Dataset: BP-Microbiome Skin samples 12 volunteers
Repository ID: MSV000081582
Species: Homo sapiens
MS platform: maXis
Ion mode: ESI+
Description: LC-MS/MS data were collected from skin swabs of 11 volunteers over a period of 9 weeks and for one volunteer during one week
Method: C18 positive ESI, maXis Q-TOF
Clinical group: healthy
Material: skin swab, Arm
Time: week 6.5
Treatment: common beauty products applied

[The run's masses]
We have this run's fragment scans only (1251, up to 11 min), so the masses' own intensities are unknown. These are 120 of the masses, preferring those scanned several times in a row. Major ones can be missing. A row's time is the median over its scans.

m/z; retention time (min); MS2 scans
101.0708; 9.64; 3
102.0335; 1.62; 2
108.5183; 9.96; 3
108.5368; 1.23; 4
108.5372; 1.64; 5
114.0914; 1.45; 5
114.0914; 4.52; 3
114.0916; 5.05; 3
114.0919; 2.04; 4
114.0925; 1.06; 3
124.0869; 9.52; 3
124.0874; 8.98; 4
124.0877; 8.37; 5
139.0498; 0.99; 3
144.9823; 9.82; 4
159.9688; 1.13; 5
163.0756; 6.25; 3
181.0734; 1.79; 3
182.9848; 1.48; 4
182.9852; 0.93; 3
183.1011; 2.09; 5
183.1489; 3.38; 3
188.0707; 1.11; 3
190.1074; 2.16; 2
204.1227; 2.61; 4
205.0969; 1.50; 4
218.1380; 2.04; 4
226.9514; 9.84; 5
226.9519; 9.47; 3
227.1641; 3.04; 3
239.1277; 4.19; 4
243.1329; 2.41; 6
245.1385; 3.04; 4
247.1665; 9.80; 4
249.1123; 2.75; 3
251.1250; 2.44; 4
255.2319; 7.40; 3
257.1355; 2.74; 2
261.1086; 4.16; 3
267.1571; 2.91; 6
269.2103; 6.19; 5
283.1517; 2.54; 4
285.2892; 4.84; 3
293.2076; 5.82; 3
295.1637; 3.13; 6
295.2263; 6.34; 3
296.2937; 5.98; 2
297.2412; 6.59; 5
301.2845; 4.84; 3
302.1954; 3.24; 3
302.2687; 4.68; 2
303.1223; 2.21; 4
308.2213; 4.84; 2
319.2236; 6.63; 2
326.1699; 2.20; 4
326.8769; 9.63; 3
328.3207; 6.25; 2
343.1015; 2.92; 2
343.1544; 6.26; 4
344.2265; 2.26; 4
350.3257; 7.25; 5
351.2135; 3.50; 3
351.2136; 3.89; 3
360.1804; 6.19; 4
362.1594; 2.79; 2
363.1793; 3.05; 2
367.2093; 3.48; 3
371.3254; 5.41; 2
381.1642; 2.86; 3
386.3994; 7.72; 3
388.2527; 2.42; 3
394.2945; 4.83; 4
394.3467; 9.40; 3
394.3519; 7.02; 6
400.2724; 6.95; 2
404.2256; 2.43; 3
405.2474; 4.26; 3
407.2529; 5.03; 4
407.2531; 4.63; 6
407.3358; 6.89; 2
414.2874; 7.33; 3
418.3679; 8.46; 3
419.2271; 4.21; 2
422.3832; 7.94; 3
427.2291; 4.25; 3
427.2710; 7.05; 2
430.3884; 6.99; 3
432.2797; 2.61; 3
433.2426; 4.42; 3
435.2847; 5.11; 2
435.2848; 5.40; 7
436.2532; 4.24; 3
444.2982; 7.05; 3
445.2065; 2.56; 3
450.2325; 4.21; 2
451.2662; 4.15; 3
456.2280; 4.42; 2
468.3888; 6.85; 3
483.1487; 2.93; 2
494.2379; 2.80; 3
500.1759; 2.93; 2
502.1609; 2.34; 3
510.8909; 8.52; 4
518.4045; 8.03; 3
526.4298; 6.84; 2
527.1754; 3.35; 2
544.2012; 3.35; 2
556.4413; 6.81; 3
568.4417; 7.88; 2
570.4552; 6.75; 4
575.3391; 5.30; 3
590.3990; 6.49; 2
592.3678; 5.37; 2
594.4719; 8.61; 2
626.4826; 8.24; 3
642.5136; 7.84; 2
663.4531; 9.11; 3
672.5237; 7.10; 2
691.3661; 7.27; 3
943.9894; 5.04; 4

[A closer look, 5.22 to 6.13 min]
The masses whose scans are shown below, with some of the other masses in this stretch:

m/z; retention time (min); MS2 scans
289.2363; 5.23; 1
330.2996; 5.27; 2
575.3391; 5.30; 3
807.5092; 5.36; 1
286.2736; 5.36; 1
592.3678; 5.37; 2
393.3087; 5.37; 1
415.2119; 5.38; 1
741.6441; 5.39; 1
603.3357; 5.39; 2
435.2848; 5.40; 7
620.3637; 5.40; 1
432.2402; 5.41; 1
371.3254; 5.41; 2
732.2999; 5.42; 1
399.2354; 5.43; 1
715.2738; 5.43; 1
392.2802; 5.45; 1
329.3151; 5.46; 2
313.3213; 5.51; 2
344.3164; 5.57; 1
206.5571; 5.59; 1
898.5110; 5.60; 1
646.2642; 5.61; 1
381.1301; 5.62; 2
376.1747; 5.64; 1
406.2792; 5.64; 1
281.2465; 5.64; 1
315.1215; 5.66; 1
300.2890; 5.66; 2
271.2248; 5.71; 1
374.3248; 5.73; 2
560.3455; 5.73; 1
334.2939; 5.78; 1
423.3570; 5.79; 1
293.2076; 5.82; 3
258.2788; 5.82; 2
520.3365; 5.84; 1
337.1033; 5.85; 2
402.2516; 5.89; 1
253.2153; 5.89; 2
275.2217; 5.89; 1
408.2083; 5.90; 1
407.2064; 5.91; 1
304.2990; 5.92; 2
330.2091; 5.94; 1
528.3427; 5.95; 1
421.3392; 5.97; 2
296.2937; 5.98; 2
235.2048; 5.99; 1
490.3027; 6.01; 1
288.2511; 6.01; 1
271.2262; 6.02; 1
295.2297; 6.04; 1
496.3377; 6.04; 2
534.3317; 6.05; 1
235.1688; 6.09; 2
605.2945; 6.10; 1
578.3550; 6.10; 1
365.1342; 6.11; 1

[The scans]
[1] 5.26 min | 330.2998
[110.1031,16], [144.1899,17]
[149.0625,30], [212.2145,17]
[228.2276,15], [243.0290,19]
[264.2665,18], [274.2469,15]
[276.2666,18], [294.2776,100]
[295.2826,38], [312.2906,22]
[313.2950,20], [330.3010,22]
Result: Tentative composition C19H40NO3+. Some main peaks are unassigned, so the spectrum may be mixed.

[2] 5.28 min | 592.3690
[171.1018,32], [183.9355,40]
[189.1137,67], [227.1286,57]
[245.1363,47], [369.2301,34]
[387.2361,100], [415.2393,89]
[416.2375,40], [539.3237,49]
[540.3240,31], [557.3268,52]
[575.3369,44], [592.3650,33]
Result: Tentative composition C29H54NO11+. This ion alone may not settle the call. Confidence 0.80.
Peaks: 592.3650: C29H54NO11+ precursor; 575.3369: C29H51O11+ loss of NH3; 557.3268: C29H49O10+ loss of H2O + NH3; 539.3237: C29H47O9+ loss of 2 H2O + NH3; 387.2361: C20H35O7+; 369.2301: C20H33O6+; 245.1363: C12H21O5+; 227.1286: C12H19O4+; 171.1018: C9H15O3+

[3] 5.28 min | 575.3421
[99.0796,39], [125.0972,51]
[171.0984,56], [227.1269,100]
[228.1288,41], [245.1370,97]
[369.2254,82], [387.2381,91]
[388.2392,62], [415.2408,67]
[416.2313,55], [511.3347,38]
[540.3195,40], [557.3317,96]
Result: Ion formula C29H51O11+; adduct and structure open. This scan alone may not settle the call.

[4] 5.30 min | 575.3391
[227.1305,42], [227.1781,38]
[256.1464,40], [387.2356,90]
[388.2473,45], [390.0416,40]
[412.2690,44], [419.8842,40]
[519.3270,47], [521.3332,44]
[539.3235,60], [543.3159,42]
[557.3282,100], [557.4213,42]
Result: Ion formula C29H51O11+; adduct and structure open. This scan alone may not settle the call. Some main peaks are unassigned, so the spectrum may be mixed.

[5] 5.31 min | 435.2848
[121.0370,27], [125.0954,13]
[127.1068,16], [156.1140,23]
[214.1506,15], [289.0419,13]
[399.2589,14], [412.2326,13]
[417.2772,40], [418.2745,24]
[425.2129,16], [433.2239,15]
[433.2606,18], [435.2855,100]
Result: Tentative composition C24H39N2O5+. This scan alone may not settle the call.

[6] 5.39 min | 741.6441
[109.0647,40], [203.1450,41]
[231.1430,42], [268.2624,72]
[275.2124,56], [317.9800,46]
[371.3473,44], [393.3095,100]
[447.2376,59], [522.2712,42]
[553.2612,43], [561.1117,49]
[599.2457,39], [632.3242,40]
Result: Tentative composition C42H85N4O6+. This scan alone may not settle the call. Some main peaks are unassigned, so the spectrum may be mixed.

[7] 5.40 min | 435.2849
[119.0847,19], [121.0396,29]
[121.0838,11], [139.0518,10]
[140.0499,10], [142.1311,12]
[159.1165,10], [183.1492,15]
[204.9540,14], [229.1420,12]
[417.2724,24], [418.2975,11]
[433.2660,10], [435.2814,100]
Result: Tentative composition C24H39N2O5+.

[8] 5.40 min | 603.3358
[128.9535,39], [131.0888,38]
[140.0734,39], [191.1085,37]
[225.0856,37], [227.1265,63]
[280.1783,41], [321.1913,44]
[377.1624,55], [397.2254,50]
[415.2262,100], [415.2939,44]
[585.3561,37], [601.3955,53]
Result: Tentative composition C30H51O12+. This scan alone may not settle the call. Some main peaks are unassigned, so the spectrum may be mixed.

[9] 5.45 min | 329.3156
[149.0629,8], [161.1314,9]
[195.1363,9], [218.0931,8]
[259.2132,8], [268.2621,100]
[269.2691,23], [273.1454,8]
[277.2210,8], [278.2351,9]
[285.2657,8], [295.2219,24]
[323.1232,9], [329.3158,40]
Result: Likely formula C19H40N2O2 ([M+H]+, ion C19H41N2O2+). This scan alone may not settle the call. Confidence 0.76.
Ranked candidates for C19H40N2O2 [M+H]+: 24% N,N-dimethyl-3-(tetradecanoylamino)propan-1-amine oxide, CCCCCCCCCCCCCC(=O)NCCC[N+](C)(C)[O-]; 4% 6-(2-hydroxyethylamino)-N-undecylhexanamide, CCCCCCCCCCCNC(=O)CCCCCNCCO; 72% something else
Peaks: 329.3158: C19H41N2O2+ precursor; 268.2621: C17H34NO+ loss of C2H7NO; 161.1314: C12H17+

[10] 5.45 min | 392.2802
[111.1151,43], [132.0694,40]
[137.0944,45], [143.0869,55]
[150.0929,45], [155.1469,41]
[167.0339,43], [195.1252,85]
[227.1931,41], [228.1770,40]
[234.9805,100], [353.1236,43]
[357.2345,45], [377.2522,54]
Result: Tentative composition C23H38NO4+. Some main peaks are unassigned, so the spectrum may be mixed.

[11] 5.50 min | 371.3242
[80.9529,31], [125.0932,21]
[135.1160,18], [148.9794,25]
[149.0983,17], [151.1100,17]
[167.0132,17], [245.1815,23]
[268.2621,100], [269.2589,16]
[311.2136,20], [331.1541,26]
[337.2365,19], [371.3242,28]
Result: Tentative composition C21H43N2O3+. This scan alone may not settle the call. Some main peaks are unassigned, so the spectrum may be mixed.

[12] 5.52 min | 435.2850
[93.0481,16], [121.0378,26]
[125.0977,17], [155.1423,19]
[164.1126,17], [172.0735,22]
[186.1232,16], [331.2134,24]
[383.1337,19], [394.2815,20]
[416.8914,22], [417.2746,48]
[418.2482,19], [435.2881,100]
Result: Tentative composition C24H39N2O5+. This scan alone may not settle the call.

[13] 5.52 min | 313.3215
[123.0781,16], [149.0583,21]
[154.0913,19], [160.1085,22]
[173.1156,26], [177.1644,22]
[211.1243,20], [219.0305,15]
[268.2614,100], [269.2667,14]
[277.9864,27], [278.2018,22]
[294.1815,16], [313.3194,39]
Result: Tentative composition C19H41N2O+. This scan alone may not settle the call. Some main peaks are unassigned, so the spectrum may be mixed.

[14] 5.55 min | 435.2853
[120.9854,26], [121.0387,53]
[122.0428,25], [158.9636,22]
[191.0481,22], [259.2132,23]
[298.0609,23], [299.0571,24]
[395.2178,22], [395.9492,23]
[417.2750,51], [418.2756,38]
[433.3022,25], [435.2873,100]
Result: Tentative composition C24H39N2O5+. Some main peaks are unassigned, so the spectrum may be mixed.

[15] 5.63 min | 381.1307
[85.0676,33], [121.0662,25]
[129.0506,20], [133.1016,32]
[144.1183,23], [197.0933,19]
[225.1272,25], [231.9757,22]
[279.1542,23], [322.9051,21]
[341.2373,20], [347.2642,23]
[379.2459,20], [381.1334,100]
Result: Ion formula C20H22NaO6+; adduct and structure open. This ion alone may not settle the call. Some main peaks are unassigned, so the spectrum may be mixed.

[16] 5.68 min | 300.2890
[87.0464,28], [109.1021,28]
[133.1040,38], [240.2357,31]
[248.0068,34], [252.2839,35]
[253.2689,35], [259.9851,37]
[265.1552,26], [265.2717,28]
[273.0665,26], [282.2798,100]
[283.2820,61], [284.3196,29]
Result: Ion formula C18H38NO2+; adduct and structure open. Some main peaks are unassigned, so the spectrum may be mixed.

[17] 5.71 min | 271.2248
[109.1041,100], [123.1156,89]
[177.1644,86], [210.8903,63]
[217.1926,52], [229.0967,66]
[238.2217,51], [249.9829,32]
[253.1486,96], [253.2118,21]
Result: Tentative composition C16H31O3+. This scan alone may not settle the call.

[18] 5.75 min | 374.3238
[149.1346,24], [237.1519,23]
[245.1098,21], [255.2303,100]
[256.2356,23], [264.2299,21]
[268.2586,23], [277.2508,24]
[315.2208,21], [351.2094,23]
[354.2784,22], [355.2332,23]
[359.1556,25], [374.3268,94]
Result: Tentative composition C21H44NO4+. This scan alone may not settle the call. Some main peaks are unassigned, so the spectrum may be mixed.

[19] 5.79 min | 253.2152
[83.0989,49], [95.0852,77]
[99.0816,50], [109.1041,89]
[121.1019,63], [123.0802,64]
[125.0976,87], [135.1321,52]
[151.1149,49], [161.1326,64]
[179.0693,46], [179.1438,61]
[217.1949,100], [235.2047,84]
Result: Ion formula C16H29O2+; adduct and structure open.

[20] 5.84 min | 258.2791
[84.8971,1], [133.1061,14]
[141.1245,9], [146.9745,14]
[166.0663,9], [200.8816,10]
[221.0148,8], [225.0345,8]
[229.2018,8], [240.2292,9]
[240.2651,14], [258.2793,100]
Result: Tentative composition C16H36NO+. This scan alone may not settle the call.

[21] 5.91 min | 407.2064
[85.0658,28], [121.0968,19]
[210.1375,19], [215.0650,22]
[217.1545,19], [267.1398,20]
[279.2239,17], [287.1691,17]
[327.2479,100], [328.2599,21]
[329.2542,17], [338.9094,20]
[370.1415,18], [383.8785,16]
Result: Likely formula C17H36O7S ([M+Na]+, ion C17H36NaO7S+). Confidence 0.84. Class: Organic sulfuric acids and derivatives. This scan alone may not settle the call.
Ranked candidates for C17H36O7S [M+Na]+: 38% 2-[2-(2-undecoxyethoxy)ethoxy]ethyl hydrogen sulfate, CCCCCCCCCCCOCCOCCOCCOS(=O)(=O)O; 62% something else
Peaks: 327.2479: C17H36NaO4+ loss of SO3; 287.1691: C15H27O3S+; 267.1398: C15H23O2S+; 85.0658: C5H9O+

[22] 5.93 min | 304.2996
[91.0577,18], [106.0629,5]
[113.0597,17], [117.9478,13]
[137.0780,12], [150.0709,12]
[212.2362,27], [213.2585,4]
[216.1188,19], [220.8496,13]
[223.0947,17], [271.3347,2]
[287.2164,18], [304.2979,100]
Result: Tentative composition C21H38N+.

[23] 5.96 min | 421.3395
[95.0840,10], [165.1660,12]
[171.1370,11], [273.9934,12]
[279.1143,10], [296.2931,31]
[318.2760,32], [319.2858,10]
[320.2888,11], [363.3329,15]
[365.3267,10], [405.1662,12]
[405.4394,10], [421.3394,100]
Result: Likely pendecamaine, CCCCCCCCCCCCCCCC(=O)NCCC[N+](C)(C)CC(=O)[O-] or a close isomer (C23H46N2O3, [M+Na]+). This ion alone may not settle the call. Confidence 0.75.
Peaks: 421.3394: C23H46N2NaO3+ precursor; 363.3329: C21H44N2NaO+ loss of C2H2O2; 296.2931: C19H38NO+; 171.1370: C10H19O2+

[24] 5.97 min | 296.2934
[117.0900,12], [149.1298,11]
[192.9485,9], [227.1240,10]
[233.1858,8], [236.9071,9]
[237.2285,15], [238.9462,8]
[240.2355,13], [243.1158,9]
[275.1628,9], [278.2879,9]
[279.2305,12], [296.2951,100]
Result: Tentative composition C19H38NO+. This scan alone may not settle the call.

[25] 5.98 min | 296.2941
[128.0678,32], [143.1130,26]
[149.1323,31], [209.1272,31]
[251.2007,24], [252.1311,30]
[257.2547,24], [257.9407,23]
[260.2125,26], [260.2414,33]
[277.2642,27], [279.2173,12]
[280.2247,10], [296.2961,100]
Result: Tentative composition C19H38NO+. This scan alone may not settle the call. Some main peaks are unassigned, so the spectrum may be mixed.

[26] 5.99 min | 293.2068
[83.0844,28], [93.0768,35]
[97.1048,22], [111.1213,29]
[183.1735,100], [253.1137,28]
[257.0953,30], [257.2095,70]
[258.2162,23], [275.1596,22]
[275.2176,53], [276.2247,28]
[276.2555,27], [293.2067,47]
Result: Tentative composition C16H30NaO3+. This ion alone may not settle the call. Some main peaks are unassigned, so the spectrum may be mixed.

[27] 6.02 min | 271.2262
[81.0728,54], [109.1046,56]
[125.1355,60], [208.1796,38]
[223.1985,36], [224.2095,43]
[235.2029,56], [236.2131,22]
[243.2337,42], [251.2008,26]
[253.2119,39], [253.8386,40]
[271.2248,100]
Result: Tentative composition C16H31O3+. This scan alone may not settle the call. Some main peaks are unassigned, so the spectrum may be mixed.

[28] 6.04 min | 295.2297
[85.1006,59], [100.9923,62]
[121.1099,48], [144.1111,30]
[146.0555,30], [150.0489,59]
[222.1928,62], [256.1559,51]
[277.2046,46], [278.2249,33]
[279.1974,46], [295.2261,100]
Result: Tentative composition C18H31O3+. This scan alone may not settle the call. Some main peaks are unassigned, so the spectrum may be mixed.

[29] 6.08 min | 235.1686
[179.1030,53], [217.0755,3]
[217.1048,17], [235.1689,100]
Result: Tentative composition C15H23O2+. This scan alone may not settle the call.

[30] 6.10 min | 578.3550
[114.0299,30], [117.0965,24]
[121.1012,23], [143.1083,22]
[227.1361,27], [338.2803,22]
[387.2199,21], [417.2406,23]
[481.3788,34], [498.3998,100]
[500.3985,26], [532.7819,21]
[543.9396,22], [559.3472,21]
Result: Tentative composition C25H56NO11S+. This scan alone may not settle the call.

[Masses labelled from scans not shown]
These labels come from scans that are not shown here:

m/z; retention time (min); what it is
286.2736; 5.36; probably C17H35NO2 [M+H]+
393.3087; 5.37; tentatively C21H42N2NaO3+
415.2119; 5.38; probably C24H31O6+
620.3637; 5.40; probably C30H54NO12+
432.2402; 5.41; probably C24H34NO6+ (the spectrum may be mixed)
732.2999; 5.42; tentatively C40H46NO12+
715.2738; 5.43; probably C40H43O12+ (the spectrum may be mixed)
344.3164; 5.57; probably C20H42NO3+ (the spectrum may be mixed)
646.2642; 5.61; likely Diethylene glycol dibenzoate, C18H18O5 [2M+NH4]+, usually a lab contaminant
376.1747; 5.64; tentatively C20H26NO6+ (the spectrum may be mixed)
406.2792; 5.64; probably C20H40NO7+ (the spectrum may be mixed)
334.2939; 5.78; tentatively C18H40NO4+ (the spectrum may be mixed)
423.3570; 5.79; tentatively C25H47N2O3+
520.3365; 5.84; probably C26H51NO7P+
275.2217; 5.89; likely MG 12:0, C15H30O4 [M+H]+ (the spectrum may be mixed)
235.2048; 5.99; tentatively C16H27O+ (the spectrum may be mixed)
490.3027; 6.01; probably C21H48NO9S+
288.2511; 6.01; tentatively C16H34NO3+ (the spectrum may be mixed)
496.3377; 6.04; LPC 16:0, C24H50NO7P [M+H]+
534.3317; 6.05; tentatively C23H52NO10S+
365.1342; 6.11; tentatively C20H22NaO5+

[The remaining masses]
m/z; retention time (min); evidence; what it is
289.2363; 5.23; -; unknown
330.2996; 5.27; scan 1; tentatively C19H40NO3+ (the spectrum may be mixed)
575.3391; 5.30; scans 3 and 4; probably C29H51O11+
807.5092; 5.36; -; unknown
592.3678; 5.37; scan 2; tentatively C29H54NO11+
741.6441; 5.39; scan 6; tentatively C42H85N4O6+ (the spectrum may be mixed)
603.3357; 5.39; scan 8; tentatively C30H51O12+ (the spectrum may be mixed)
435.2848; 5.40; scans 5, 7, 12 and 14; tentatively C24H39N2O5+
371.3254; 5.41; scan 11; tentatively C21H43N2O3+ (the spectrum may be mixed)
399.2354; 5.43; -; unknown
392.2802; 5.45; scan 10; tentatively C23H38NO4+ (the spectrum may be mixed)
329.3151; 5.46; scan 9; probably C19H40N2O2 [M+H]+
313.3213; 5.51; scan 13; tentatively C19H41N2O+ (the spectrum may be mixed)
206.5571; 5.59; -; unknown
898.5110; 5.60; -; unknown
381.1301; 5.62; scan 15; probably C20H22NaO6+ (the spectrum may be mixed)
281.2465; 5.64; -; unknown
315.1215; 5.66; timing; probably [M+H]+ of the molecule that gives 646.2642 (likely Diethylene glycol dibenzoate), usually a lab contaminant
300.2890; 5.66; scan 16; probably C18H38NO2+ (the spectrum may be mixed)
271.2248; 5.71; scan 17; tentatively C16H31O3+
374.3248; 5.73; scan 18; tentatively C21H44NO4+ (the spectrum may be mixed)
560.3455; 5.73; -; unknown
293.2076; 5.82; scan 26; tentatively C16H30NaO3+ (the spectrum may be mixed)
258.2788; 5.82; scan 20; tentatively C16H36NO+
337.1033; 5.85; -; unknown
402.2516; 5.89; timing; probably [M+NH4]+ of the molecule that gives 407.2064 (C17H36O7S)
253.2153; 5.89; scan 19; probably C16H29O2+
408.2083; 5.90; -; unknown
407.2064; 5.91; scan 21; probably C17H36O7S [M+Na]+
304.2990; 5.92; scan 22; tentatively C21H38N+
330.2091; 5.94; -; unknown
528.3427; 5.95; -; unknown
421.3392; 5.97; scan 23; likely pendecamaine or an isomer, C23H46N2O3 [M+Na]+, usually a lab contaminant
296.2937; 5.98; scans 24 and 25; tentatively C19H38NO+
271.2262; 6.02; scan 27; tentatively C16H31O3+ (the spectrum may be mixed)
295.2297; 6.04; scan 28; tentatively C18H31O3+ (the spectrum may be mixed)
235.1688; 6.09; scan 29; tentatively C15H23O2+
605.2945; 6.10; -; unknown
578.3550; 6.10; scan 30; tentatively C25H56NO11S+

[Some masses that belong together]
- At 5.61 min, 2 masses probably come from one molecule, likely Diethylene glycol dibenzoate (C18H18O5), usually a lab contaminant: 646.2642 [2M+NH4]+ and 315.1215 [M+H]+.
- At 5.91 min, 2 masses probably come from one molecule, C17H36O7S: 407.2064 [M+Na]+ and 402.2516 [M+NH4]+.